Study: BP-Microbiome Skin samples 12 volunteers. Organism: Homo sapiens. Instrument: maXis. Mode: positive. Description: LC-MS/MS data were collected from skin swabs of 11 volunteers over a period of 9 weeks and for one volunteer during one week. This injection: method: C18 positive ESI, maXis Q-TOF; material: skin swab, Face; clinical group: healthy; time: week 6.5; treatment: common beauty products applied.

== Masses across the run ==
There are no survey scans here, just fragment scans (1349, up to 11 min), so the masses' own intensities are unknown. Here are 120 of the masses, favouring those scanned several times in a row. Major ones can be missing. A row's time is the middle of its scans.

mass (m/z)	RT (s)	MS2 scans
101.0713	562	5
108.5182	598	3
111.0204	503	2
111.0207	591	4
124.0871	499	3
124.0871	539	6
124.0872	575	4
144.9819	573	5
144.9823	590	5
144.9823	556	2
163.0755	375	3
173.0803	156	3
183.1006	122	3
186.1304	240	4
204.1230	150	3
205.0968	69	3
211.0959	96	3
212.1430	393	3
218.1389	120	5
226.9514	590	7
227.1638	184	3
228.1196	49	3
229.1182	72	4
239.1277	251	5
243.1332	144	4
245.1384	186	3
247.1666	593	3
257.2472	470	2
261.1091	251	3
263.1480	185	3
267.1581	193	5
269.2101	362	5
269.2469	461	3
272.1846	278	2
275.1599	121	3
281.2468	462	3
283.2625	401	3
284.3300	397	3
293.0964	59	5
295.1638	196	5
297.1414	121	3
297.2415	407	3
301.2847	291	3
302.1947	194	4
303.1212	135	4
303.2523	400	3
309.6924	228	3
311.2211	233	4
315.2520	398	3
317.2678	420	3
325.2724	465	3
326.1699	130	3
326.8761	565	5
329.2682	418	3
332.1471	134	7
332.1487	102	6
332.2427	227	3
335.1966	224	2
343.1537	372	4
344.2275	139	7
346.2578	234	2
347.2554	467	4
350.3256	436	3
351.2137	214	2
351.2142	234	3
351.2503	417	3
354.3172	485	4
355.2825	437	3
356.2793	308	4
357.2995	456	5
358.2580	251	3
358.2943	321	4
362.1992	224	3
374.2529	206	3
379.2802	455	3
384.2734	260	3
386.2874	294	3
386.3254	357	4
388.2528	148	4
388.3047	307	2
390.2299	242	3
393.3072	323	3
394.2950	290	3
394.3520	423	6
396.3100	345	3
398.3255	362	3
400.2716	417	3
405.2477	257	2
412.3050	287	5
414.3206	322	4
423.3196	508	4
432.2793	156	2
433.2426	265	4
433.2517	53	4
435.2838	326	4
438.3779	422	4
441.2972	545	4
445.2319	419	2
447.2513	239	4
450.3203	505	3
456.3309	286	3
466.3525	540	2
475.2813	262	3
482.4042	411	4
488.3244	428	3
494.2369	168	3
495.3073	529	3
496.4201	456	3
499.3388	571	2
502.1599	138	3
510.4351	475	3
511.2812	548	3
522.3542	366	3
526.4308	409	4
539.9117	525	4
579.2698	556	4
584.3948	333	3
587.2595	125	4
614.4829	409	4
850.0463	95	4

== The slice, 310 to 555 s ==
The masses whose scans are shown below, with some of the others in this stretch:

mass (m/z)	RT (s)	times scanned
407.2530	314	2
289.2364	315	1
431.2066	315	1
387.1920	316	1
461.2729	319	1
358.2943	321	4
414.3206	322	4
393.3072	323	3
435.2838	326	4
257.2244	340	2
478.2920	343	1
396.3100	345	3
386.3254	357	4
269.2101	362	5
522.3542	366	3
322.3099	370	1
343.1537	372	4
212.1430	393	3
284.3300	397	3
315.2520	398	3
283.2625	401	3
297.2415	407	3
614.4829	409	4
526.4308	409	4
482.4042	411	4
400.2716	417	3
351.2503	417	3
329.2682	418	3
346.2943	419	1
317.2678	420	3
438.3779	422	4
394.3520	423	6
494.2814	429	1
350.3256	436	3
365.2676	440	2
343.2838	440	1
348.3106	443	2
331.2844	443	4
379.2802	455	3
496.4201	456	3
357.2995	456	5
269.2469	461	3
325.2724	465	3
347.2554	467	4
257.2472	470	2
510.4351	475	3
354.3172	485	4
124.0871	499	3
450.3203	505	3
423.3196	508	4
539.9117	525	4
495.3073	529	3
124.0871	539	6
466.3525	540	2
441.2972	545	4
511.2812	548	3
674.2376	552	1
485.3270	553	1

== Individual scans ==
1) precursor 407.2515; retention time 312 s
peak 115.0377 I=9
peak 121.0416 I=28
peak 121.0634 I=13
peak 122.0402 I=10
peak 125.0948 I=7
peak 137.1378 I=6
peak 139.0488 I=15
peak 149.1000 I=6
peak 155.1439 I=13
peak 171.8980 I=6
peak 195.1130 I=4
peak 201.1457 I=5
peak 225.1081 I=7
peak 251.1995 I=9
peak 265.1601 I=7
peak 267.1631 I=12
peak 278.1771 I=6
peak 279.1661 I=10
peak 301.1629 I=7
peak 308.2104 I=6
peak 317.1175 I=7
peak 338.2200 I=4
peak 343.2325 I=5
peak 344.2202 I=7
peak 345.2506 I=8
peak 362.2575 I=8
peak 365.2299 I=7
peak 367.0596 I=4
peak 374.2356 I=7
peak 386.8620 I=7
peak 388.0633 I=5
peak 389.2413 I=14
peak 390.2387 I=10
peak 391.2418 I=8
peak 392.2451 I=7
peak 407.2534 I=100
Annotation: Neutral losses: H2O to 389.2413, CH2O2 + H2O to 343.2325. Low-mass fragments fit 155.1439 C10H19O+.

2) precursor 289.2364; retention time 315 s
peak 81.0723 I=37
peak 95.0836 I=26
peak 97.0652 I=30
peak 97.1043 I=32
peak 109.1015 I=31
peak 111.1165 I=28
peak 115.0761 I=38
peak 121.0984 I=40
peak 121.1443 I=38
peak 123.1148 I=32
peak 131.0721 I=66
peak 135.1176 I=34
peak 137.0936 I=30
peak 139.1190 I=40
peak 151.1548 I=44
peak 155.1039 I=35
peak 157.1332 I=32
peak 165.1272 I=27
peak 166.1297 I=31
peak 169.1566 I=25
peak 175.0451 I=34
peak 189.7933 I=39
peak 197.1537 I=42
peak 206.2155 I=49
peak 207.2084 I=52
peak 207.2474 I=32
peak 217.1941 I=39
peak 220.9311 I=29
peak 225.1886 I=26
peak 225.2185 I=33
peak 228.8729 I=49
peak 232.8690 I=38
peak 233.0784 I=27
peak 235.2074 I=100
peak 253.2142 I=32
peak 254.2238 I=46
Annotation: Best ion formula, uncertain: C16H33O4+. Some main peaks are unassigned, so the spectrum may be mixed.

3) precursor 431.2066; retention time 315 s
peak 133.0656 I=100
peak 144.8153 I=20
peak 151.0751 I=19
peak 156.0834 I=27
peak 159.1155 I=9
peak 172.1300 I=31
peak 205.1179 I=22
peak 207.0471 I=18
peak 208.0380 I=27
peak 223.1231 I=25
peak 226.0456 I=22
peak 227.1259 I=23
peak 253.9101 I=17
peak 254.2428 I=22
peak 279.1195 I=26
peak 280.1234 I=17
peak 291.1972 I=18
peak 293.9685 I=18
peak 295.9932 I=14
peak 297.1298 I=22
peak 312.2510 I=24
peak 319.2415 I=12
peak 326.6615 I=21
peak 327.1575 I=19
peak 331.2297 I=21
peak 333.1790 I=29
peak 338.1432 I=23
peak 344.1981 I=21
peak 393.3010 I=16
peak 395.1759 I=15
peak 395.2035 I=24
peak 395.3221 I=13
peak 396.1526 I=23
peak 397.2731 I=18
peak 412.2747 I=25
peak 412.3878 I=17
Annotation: Best ion formula, uncertain: C24H31O7+. Some main peaks are unassigned, so the spectrum may be mixed.

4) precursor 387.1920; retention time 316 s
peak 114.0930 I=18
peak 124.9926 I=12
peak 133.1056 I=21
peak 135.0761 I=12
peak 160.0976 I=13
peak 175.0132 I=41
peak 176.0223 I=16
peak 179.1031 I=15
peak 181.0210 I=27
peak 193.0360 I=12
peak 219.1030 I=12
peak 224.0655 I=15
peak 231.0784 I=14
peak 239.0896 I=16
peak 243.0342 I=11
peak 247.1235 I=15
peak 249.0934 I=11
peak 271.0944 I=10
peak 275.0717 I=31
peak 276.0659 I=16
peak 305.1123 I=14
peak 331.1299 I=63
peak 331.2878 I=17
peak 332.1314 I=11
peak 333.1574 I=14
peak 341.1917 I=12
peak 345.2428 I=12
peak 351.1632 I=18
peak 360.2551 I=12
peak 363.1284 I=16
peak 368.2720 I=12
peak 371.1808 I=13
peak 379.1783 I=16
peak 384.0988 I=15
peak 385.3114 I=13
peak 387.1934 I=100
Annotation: Best ion formula, uncertain: C21H27N2O5+. A better scan would help confirm this.

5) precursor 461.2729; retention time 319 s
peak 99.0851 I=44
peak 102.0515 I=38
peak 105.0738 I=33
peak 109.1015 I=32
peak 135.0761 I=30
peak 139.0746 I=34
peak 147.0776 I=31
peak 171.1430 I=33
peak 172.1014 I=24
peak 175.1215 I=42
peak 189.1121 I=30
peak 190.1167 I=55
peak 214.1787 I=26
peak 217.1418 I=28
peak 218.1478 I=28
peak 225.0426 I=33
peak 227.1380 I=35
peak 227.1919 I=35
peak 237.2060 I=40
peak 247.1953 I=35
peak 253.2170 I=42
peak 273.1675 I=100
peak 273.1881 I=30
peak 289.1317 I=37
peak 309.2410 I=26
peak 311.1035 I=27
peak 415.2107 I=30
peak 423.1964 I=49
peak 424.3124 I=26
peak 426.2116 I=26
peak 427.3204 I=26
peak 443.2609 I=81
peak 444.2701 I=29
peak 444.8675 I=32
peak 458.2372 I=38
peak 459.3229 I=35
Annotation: Neutral losses: H2O to 443.2609. Low-mass fragments fit 109.1015 C8H13+.

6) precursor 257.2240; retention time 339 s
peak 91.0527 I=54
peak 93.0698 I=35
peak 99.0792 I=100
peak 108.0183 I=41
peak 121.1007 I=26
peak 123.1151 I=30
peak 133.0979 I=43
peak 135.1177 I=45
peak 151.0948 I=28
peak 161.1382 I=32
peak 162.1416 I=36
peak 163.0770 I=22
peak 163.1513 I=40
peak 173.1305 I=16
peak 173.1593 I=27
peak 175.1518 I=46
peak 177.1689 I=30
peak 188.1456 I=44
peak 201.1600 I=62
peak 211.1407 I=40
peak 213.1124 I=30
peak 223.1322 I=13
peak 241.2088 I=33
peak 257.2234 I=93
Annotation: Neutral losses: C4H8 to 201.1600. Low-mass fragments fit 135.1177 C10H15+, 93.0698 C7H9+. Formula candidates: C14H29N2O2+ 0.13.

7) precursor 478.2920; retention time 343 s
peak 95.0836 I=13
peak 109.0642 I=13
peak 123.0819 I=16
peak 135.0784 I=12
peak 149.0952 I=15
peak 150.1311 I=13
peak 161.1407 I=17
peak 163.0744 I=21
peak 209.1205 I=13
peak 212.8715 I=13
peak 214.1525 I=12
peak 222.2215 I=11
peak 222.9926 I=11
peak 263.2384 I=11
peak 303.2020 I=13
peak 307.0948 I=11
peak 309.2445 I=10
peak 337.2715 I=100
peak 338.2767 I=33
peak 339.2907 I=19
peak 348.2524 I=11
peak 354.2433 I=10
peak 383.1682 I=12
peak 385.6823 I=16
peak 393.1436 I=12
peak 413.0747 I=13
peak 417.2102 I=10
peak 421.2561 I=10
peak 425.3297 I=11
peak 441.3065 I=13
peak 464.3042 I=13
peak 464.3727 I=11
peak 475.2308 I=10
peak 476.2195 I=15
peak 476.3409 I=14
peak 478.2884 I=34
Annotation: Level 3: LPE 18:2 | C23H44NO7P | [M+H]+. Double-bond position and branching are not determined.
Annotated peaks: 109.0642 C7H9O+ | 149.0952 C10H13O+ | 163.0744 C10H11O2+ | 222.2215 C15H28N+ | 263.2384 C18H31O+ | 307.0948 C12H20O7P+ loss of C11H25N | 337.2715 C21H37O3+ loss of C2H8NO4P | 339.2907 C21H39O3+ loss of C2H6NO4P | 348.2524 C21H34NO3+ | 478.2884 C23H45NO7P+ precursor

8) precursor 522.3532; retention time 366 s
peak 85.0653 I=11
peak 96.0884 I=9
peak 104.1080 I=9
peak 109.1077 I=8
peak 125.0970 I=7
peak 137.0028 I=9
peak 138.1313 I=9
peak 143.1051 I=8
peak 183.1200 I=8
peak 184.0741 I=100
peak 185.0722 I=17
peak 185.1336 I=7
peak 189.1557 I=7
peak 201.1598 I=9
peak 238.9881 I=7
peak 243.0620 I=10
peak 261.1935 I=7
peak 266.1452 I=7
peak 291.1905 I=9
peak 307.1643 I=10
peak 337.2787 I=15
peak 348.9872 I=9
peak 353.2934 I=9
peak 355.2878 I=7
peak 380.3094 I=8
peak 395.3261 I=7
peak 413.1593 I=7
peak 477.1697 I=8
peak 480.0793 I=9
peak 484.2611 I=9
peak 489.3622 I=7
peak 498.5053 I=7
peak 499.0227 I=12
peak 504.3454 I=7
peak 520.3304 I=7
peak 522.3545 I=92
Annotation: LPC 18:1, C26H52NO7P, [M+H]+; lysophosphatidylcholine by its class-specific fragments. The chain is known only by its carbons and double bonds.
Annotated peaks: 85.0653 C5H9O+ | 104.1080 C5H14NO+ | 125.0970 C8H13O+ | 143.1051 C8H15O2+ | 185.1336 C14H17+ | 243.0620 C7H16O7P+ | 307.1643 C14H28O5P+ | 395.3261 C21H48O4P+ loss of C5H5NO3 | 504.3454 C26H51NO6P+ loss of H2O | 522.3545 C26H53NO7P+ precursor

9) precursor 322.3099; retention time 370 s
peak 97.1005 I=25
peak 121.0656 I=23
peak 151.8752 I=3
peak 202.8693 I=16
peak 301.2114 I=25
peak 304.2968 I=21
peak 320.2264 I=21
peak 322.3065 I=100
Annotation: Low-mass fragments fit 121.0656 C8H9O+, 97.1005 C7H13+.

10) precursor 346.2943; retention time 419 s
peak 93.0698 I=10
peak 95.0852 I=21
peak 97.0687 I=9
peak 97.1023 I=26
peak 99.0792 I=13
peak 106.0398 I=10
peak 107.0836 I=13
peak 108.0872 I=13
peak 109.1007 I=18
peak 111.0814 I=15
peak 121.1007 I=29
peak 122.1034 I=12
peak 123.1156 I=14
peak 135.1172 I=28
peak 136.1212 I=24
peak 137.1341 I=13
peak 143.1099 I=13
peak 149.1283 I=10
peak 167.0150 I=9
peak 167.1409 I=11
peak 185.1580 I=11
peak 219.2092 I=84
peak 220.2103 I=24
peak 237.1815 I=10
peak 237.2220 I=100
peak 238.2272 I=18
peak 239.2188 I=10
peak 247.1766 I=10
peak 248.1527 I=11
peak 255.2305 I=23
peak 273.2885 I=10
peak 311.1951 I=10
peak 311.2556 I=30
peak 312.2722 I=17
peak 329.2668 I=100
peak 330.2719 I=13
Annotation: Tentatively the lipid MG 16:1 (C19H36O4, [M+NH4]+). A better scan would help confirm this.
Annotated peaks: 93.0698 C7H9+ | 95.0852 C7H11+ | 97.1023 C7H13+ | 99.0792 C6H11O+ | 109.1007 C8H13+ | 111.0814 C7H11O+ | 121.1007 C9H13+ | 123.1156 C9H15+ | 135.1172 C10H15+ | 219.2092 C16H27+ | 237.2220 C16H29O+ | 255.2305 C16H31O2+ loss of C3H9NO2 | 311.2556 C19H35O3+ loss of H2O + NH3 | 329.2668 C19H37O4+ loss of NH3

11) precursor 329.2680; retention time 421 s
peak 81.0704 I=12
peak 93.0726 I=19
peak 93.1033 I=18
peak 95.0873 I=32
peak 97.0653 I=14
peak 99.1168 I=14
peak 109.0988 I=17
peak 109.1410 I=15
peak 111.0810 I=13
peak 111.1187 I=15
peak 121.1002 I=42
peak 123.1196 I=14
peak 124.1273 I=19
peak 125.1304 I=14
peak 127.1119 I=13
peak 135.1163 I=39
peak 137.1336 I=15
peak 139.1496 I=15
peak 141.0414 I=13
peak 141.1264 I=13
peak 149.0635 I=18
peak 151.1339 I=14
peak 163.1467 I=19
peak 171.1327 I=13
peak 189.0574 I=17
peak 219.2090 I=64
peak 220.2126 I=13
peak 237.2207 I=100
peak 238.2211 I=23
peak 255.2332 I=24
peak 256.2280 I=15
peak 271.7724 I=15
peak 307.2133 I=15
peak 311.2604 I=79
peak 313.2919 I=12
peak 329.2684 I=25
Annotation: Appears at about the same time as scan 10, and together they fit one molecule, C19H36O4, as [M+NH4]+ there and [M+H]+ here. The ion is then C19H37O4+.
Annotated peaks: 81.0704 C6H9+ | 97.0653 C6H9O+ | 99.1168 C7H15+ | 111.0810 C7H11O+ | 121.1002 C9H13+ | 127.1119 C8H15O+ | 135.1163 C10H15+ | 137.1336 C10H17+ loss of C9H20O4 | 141.1264 C9H17O+ loss of C10H20O3 | 163.1467 C12H19+ | 219.2090 C16H27+ | 237.2207 C16H29O+ loss of C3H8O3 | 255.2332 C16H31O2+ loss of C3H6O2 | 311.2604 C19H35O3+ loss of H2O | 329.2684 C19H37O4+ precursor

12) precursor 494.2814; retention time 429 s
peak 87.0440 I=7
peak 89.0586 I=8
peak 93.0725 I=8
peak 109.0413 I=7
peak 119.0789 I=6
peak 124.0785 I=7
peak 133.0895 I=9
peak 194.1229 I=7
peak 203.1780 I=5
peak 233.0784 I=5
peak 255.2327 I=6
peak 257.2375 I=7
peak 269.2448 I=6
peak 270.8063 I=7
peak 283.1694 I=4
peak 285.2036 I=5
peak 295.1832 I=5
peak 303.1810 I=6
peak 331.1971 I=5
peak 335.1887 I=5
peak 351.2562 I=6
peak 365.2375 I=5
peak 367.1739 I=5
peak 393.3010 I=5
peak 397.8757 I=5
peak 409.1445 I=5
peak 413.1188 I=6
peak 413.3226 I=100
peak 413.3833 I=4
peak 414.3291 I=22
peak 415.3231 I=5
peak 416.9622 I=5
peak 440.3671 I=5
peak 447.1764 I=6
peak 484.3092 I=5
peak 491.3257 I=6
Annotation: Low-mass fragments fit 89.0586 C4H9O2+, 87.0440 C4H7O2+.

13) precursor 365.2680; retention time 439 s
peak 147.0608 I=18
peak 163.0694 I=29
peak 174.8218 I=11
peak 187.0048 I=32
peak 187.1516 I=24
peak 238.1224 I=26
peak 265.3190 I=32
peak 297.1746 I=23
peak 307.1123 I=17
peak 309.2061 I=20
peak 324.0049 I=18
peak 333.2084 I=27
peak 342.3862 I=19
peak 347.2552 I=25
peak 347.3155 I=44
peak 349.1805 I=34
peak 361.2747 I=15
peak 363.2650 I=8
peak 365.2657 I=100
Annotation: Ion formula C20H38NaO4+; adduct and structure open. This ion alone may not settle the call. Some main peaks are unassigned, so the spectrum may be mixed.

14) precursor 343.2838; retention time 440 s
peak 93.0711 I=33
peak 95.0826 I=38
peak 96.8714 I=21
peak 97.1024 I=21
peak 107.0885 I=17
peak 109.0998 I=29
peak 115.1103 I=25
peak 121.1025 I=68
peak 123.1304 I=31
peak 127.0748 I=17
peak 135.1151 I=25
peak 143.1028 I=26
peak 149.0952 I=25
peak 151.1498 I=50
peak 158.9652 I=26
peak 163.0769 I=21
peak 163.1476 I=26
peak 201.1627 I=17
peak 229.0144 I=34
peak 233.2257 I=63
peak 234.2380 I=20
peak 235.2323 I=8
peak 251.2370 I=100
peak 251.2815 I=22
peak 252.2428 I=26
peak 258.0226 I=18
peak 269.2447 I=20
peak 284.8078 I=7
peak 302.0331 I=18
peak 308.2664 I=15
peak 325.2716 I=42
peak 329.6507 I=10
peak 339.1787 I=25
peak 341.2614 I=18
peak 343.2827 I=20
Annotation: Tentatively the lipid MG 17:1 (C20H38O4, [M+H]+).

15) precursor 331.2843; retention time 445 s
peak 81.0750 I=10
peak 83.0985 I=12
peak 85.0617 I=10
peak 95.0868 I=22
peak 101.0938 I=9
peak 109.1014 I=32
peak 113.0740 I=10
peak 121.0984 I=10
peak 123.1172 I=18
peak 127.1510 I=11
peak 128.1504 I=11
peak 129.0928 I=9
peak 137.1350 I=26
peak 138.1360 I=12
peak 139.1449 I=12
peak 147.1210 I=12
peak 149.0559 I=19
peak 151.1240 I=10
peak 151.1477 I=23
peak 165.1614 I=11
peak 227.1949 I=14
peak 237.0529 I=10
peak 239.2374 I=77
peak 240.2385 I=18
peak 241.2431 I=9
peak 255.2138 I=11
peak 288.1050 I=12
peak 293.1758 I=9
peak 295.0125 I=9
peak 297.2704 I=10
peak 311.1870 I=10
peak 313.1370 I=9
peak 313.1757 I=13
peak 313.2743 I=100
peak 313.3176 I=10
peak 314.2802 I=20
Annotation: Ion formula C19H39O4+; adduct and structure open.
Annotated peaks: 95.0868 C7H11+ | 109.1014 C8H13+ | 123.1172 C9H15+ | 151.1477 C11H19+ | 239.2374 C16H31O+ loss of C3H8O3 | 313.2743 C19H37O3+ loss of H2O

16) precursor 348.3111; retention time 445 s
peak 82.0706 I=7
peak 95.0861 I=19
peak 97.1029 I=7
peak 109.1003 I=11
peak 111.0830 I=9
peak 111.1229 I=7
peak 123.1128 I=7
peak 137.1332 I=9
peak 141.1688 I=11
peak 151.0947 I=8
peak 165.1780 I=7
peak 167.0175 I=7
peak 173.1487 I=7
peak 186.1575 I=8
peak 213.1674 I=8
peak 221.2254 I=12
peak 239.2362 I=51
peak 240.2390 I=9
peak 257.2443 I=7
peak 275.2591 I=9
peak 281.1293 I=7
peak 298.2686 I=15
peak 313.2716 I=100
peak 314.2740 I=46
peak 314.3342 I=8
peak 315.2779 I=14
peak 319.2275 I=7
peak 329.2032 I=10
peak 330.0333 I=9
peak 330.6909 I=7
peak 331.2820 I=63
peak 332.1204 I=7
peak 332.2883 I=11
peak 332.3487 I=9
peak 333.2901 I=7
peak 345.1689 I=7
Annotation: Ion formula C19H42NO4+; adduct and structure open.
Annotated peaks: 95.0861 C7H11+ | 109.1003 C8H13+ | 137.1332 C10H17+ | 221.2254 C16H29+ | 239.2362 C16H31O+ | 275.2591 C16H35O3+ loss of C3H7NO | 313.2716 C19H37O3+ loss of H2O + NH3 | 331.2820 C19H39O4+ loss of NH3

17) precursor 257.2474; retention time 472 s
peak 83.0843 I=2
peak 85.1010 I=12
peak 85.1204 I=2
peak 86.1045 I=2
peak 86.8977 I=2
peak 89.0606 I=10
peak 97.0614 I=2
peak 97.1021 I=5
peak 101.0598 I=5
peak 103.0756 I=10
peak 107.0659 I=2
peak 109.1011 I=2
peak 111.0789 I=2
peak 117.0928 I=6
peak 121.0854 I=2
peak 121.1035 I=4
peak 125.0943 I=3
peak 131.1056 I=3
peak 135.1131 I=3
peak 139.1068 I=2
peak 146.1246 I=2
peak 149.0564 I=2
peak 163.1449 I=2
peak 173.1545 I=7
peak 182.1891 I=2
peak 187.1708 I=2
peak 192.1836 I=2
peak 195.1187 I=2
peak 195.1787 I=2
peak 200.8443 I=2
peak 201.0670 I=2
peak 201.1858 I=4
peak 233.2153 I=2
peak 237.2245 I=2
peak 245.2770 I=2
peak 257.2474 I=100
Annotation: Ion formula C16H33O2+; adduct and structure open. Class: Fatty Acyls.
Ranked candidates for C16H32O2 [M+H]+: Methyl pentadecanoate, CCCCCCCCCCCCCCC(=O)OC: 0.46 | Tetradecyl acetate, CCCCCCCCCCCCCCOC(C)=O: 0.05 | Ethyl myristate, CCCCCCCCCCCCCC(=O)OCC: 0.04 | something else: 0.45
Annotated peaks: 83.0843 C6H11+ loss of C10H22O2 | 85.1010 C6H13+ loss of C10H20O2 | 97.1021 C7H13+ loss of C9H20O2 | 101.0598 C5H9O2+ loss of C11H24 | 103.0756 C5H11O2+ loss of C11H22 | 109.1011 C8H13+ | 111.0789 C7H11O+ | 131.1056 C7H15O2+ loss of C9H18 | 173.1545 C10H21O2+ loss of C6H12 | 201.1858 C12H25O2+ loss of C4H8 | 257.2474 C16H33O2+ precursor

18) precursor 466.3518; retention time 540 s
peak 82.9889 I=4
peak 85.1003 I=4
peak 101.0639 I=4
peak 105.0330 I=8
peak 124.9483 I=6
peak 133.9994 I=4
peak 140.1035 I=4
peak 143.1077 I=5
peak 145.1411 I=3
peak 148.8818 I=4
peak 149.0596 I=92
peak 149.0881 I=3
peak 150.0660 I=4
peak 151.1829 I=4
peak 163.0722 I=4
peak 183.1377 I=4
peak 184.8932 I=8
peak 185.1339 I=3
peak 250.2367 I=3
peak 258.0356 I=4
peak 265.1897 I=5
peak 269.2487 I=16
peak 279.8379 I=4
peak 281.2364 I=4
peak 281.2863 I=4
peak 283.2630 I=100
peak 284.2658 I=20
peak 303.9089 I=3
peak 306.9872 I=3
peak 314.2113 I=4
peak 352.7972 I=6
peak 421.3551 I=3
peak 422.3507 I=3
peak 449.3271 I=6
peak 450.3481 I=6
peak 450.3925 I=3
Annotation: [M+NH4]+ of C27H44O5; probably 2-(2-hexadecanoyloxyethoxy)ethyl benzoate, CCCCCCCCCCCCCCCC(=O)OCCOCCOC(=O)c1ccccc1 or a near isomer.
Annotated peaks: 105.0330 C7H5O+ | 143.1077 C8H15O2+ | 149.0596 C9H9O2+ | 269.2487 C17H33O2+ loss of C10H15NO3 | 283.2630 C18H35O2+ loss of C9H13NO3 | 449.3271 C27H45O5+ loss of NH3

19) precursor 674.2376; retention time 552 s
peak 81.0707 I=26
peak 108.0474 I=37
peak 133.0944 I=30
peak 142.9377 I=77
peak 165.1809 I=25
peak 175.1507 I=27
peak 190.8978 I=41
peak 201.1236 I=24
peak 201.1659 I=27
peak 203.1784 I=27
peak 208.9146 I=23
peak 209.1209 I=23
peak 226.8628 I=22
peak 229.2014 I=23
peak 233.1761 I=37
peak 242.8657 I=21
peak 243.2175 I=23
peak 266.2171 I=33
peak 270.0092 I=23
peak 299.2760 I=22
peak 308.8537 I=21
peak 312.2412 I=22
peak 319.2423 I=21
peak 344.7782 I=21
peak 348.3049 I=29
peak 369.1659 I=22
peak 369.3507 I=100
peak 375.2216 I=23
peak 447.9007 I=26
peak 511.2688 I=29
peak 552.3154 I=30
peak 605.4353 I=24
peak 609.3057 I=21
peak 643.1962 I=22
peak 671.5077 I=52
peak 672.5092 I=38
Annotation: Neutral losses: CH5N to 643.1962. Low-mass fragments fit 81.0707 C6H9+.

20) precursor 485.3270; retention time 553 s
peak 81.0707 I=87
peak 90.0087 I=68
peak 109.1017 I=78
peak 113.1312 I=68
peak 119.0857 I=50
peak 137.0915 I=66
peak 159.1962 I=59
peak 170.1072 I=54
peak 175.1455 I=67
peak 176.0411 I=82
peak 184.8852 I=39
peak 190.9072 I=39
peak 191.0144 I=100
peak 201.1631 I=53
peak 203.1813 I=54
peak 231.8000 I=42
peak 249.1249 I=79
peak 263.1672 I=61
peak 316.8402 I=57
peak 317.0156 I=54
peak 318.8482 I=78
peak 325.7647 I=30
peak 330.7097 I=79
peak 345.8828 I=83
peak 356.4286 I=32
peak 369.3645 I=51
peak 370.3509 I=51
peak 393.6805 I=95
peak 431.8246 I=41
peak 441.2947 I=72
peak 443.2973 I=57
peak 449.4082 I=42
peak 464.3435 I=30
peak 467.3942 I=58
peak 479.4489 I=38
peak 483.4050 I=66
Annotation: Low-mass fragments fit 119.0857 C9H11+, 113.1312 C8H17+, 109.1017 C8H13+, 81.0707 C6H9+.

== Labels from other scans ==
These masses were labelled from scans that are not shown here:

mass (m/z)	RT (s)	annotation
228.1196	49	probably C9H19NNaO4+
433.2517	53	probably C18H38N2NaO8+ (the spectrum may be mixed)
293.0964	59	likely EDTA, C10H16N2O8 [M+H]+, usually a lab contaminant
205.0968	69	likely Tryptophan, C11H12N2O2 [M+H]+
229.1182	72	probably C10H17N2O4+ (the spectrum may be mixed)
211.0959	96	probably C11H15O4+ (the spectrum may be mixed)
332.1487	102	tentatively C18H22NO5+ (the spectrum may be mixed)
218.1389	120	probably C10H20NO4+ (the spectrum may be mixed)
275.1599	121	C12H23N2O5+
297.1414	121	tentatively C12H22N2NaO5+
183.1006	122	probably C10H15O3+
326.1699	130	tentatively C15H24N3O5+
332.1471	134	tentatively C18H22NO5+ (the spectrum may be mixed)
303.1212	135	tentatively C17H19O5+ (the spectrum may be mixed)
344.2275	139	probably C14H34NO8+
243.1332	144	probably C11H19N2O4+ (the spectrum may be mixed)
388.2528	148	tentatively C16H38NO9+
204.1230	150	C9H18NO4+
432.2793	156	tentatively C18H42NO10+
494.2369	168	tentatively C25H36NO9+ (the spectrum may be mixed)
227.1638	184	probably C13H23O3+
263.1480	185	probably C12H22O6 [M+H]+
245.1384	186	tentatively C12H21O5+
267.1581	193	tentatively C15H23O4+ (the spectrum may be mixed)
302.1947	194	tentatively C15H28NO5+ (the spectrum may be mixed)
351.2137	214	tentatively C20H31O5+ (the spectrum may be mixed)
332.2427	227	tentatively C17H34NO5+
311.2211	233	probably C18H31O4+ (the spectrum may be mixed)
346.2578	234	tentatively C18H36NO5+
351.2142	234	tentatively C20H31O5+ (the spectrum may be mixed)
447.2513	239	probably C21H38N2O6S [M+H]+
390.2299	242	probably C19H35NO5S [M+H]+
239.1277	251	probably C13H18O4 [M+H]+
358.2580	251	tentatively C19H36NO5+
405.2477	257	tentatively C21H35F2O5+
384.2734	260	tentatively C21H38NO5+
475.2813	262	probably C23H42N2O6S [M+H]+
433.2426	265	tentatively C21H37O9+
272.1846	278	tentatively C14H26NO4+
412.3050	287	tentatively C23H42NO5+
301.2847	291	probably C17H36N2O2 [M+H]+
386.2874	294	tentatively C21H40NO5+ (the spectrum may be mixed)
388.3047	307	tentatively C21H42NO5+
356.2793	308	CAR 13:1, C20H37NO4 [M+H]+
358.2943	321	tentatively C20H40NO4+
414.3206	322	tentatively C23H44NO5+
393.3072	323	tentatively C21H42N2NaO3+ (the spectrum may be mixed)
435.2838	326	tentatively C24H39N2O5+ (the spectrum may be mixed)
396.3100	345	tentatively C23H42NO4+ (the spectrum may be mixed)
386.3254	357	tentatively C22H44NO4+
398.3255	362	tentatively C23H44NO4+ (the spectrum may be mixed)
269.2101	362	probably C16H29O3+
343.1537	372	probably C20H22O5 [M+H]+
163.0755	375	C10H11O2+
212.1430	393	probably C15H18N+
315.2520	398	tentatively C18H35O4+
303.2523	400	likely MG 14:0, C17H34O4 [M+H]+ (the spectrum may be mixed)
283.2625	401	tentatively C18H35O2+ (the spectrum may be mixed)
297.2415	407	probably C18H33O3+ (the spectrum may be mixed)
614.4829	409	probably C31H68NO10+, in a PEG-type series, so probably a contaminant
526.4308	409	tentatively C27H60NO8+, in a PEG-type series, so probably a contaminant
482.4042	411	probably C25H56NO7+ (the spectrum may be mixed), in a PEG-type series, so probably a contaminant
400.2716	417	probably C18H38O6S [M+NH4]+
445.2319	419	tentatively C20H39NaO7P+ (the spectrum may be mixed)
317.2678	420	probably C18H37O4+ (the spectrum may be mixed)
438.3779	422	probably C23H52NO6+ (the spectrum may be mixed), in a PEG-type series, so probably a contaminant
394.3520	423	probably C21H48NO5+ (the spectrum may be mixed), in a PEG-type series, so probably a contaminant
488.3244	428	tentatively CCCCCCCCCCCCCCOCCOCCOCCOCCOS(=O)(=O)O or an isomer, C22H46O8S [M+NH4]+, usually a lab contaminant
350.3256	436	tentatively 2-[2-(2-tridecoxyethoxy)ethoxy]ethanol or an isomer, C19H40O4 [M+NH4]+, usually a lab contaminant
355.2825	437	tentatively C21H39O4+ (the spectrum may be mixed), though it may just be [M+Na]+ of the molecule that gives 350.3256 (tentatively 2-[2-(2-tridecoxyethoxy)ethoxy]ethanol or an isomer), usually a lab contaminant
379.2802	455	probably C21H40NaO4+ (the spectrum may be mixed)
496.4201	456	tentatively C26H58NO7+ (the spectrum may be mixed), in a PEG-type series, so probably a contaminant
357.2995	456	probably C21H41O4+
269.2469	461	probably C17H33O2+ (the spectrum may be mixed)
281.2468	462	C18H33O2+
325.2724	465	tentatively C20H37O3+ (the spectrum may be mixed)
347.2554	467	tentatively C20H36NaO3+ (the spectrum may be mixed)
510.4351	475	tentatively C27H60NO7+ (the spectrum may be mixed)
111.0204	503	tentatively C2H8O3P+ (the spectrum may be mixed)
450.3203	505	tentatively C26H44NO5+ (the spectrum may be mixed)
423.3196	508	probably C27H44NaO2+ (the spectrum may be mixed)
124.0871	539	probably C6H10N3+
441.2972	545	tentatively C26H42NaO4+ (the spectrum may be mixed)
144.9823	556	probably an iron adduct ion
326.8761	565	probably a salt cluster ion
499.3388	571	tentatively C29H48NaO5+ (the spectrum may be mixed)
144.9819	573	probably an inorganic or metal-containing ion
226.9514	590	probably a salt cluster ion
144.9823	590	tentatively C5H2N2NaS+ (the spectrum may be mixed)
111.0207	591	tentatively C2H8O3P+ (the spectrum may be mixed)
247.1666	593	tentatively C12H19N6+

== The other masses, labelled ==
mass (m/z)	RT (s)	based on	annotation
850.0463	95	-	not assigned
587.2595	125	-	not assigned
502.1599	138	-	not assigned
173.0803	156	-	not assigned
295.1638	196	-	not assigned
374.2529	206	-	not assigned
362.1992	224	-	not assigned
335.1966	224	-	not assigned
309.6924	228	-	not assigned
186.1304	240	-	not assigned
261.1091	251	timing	probably [M+Na]+ of the molecule that gives 239.1277 (C13H18O4)
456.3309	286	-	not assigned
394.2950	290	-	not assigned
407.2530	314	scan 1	not assigned
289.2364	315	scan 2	tentatively C16H33O4+ (the spectrum may be mixed)
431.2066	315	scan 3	tentatively C24H31O7+ (the spectrum may be mixed)
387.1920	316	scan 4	tentatively C21H27N2O5+
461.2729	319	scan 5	not assigned
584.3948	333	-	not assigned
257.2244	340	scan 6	not assigned
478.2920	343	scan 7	LPE 18:2, C23H44NO7P [M+H]+
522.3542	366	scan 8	LPC 18:1, C26H52NO7P [M+H]+
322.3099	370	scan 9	not assigned
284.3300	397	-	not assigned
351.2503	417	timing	probably [M+Na]+ of the molecule that gives 346.2943 (tentatively MG 16:1)
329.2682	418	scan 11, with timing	probably [M+H]+ of the molecule that gives 346.2943 (tentatively MG 16:1)
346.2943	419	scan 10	tentatively MG 16:1, C19H36O4 [M+NH4]+
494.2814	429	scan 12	not assigned
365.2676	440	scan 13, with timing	probably [M+Na]+ of the molecule that gives 343.2838 (tentatively MG 17:1)
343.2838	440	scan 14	tentatively MG 17:1, C20H38O4 [M+H]+
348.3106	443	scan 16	C19H42NO4+
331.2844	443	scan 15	C19H39O4+
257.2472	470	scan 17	C16H33O2+
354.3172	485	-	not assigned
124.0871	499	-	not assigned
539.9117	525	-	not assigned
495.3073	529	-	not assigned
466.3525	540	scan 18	likely 2-(2-hexadecanoyloxyethoxy)ethyl benzoate or an isomer, C27H44O5 [M+NH4]+, usually a lab contaminant
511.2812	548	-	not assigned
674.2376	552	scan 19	not assigned
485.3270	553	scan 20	not assigned
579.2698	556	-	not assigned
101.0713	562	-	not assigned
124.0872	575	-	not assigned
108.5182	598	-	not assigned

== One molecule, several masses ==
- At 251 s, 2 masses probably come from one molecule, C13H18O4: 239.1277 [M+H]+ and 261.1091 [M+Na]+.
- At 419 s, 3 masses probably come from one molecule, tentatively MG 16:1 (C19H36O4): 346.2943 [M+NH4]+, 329.2682 [M+H]+ and 351.2503 [M+Na]+.
- At 440 s, 2 masses probably come from one molecule, tentatively MG 17:1 (C20H38O4): 343.2838 [M+H]+ and 365.2676 [M+Na]+.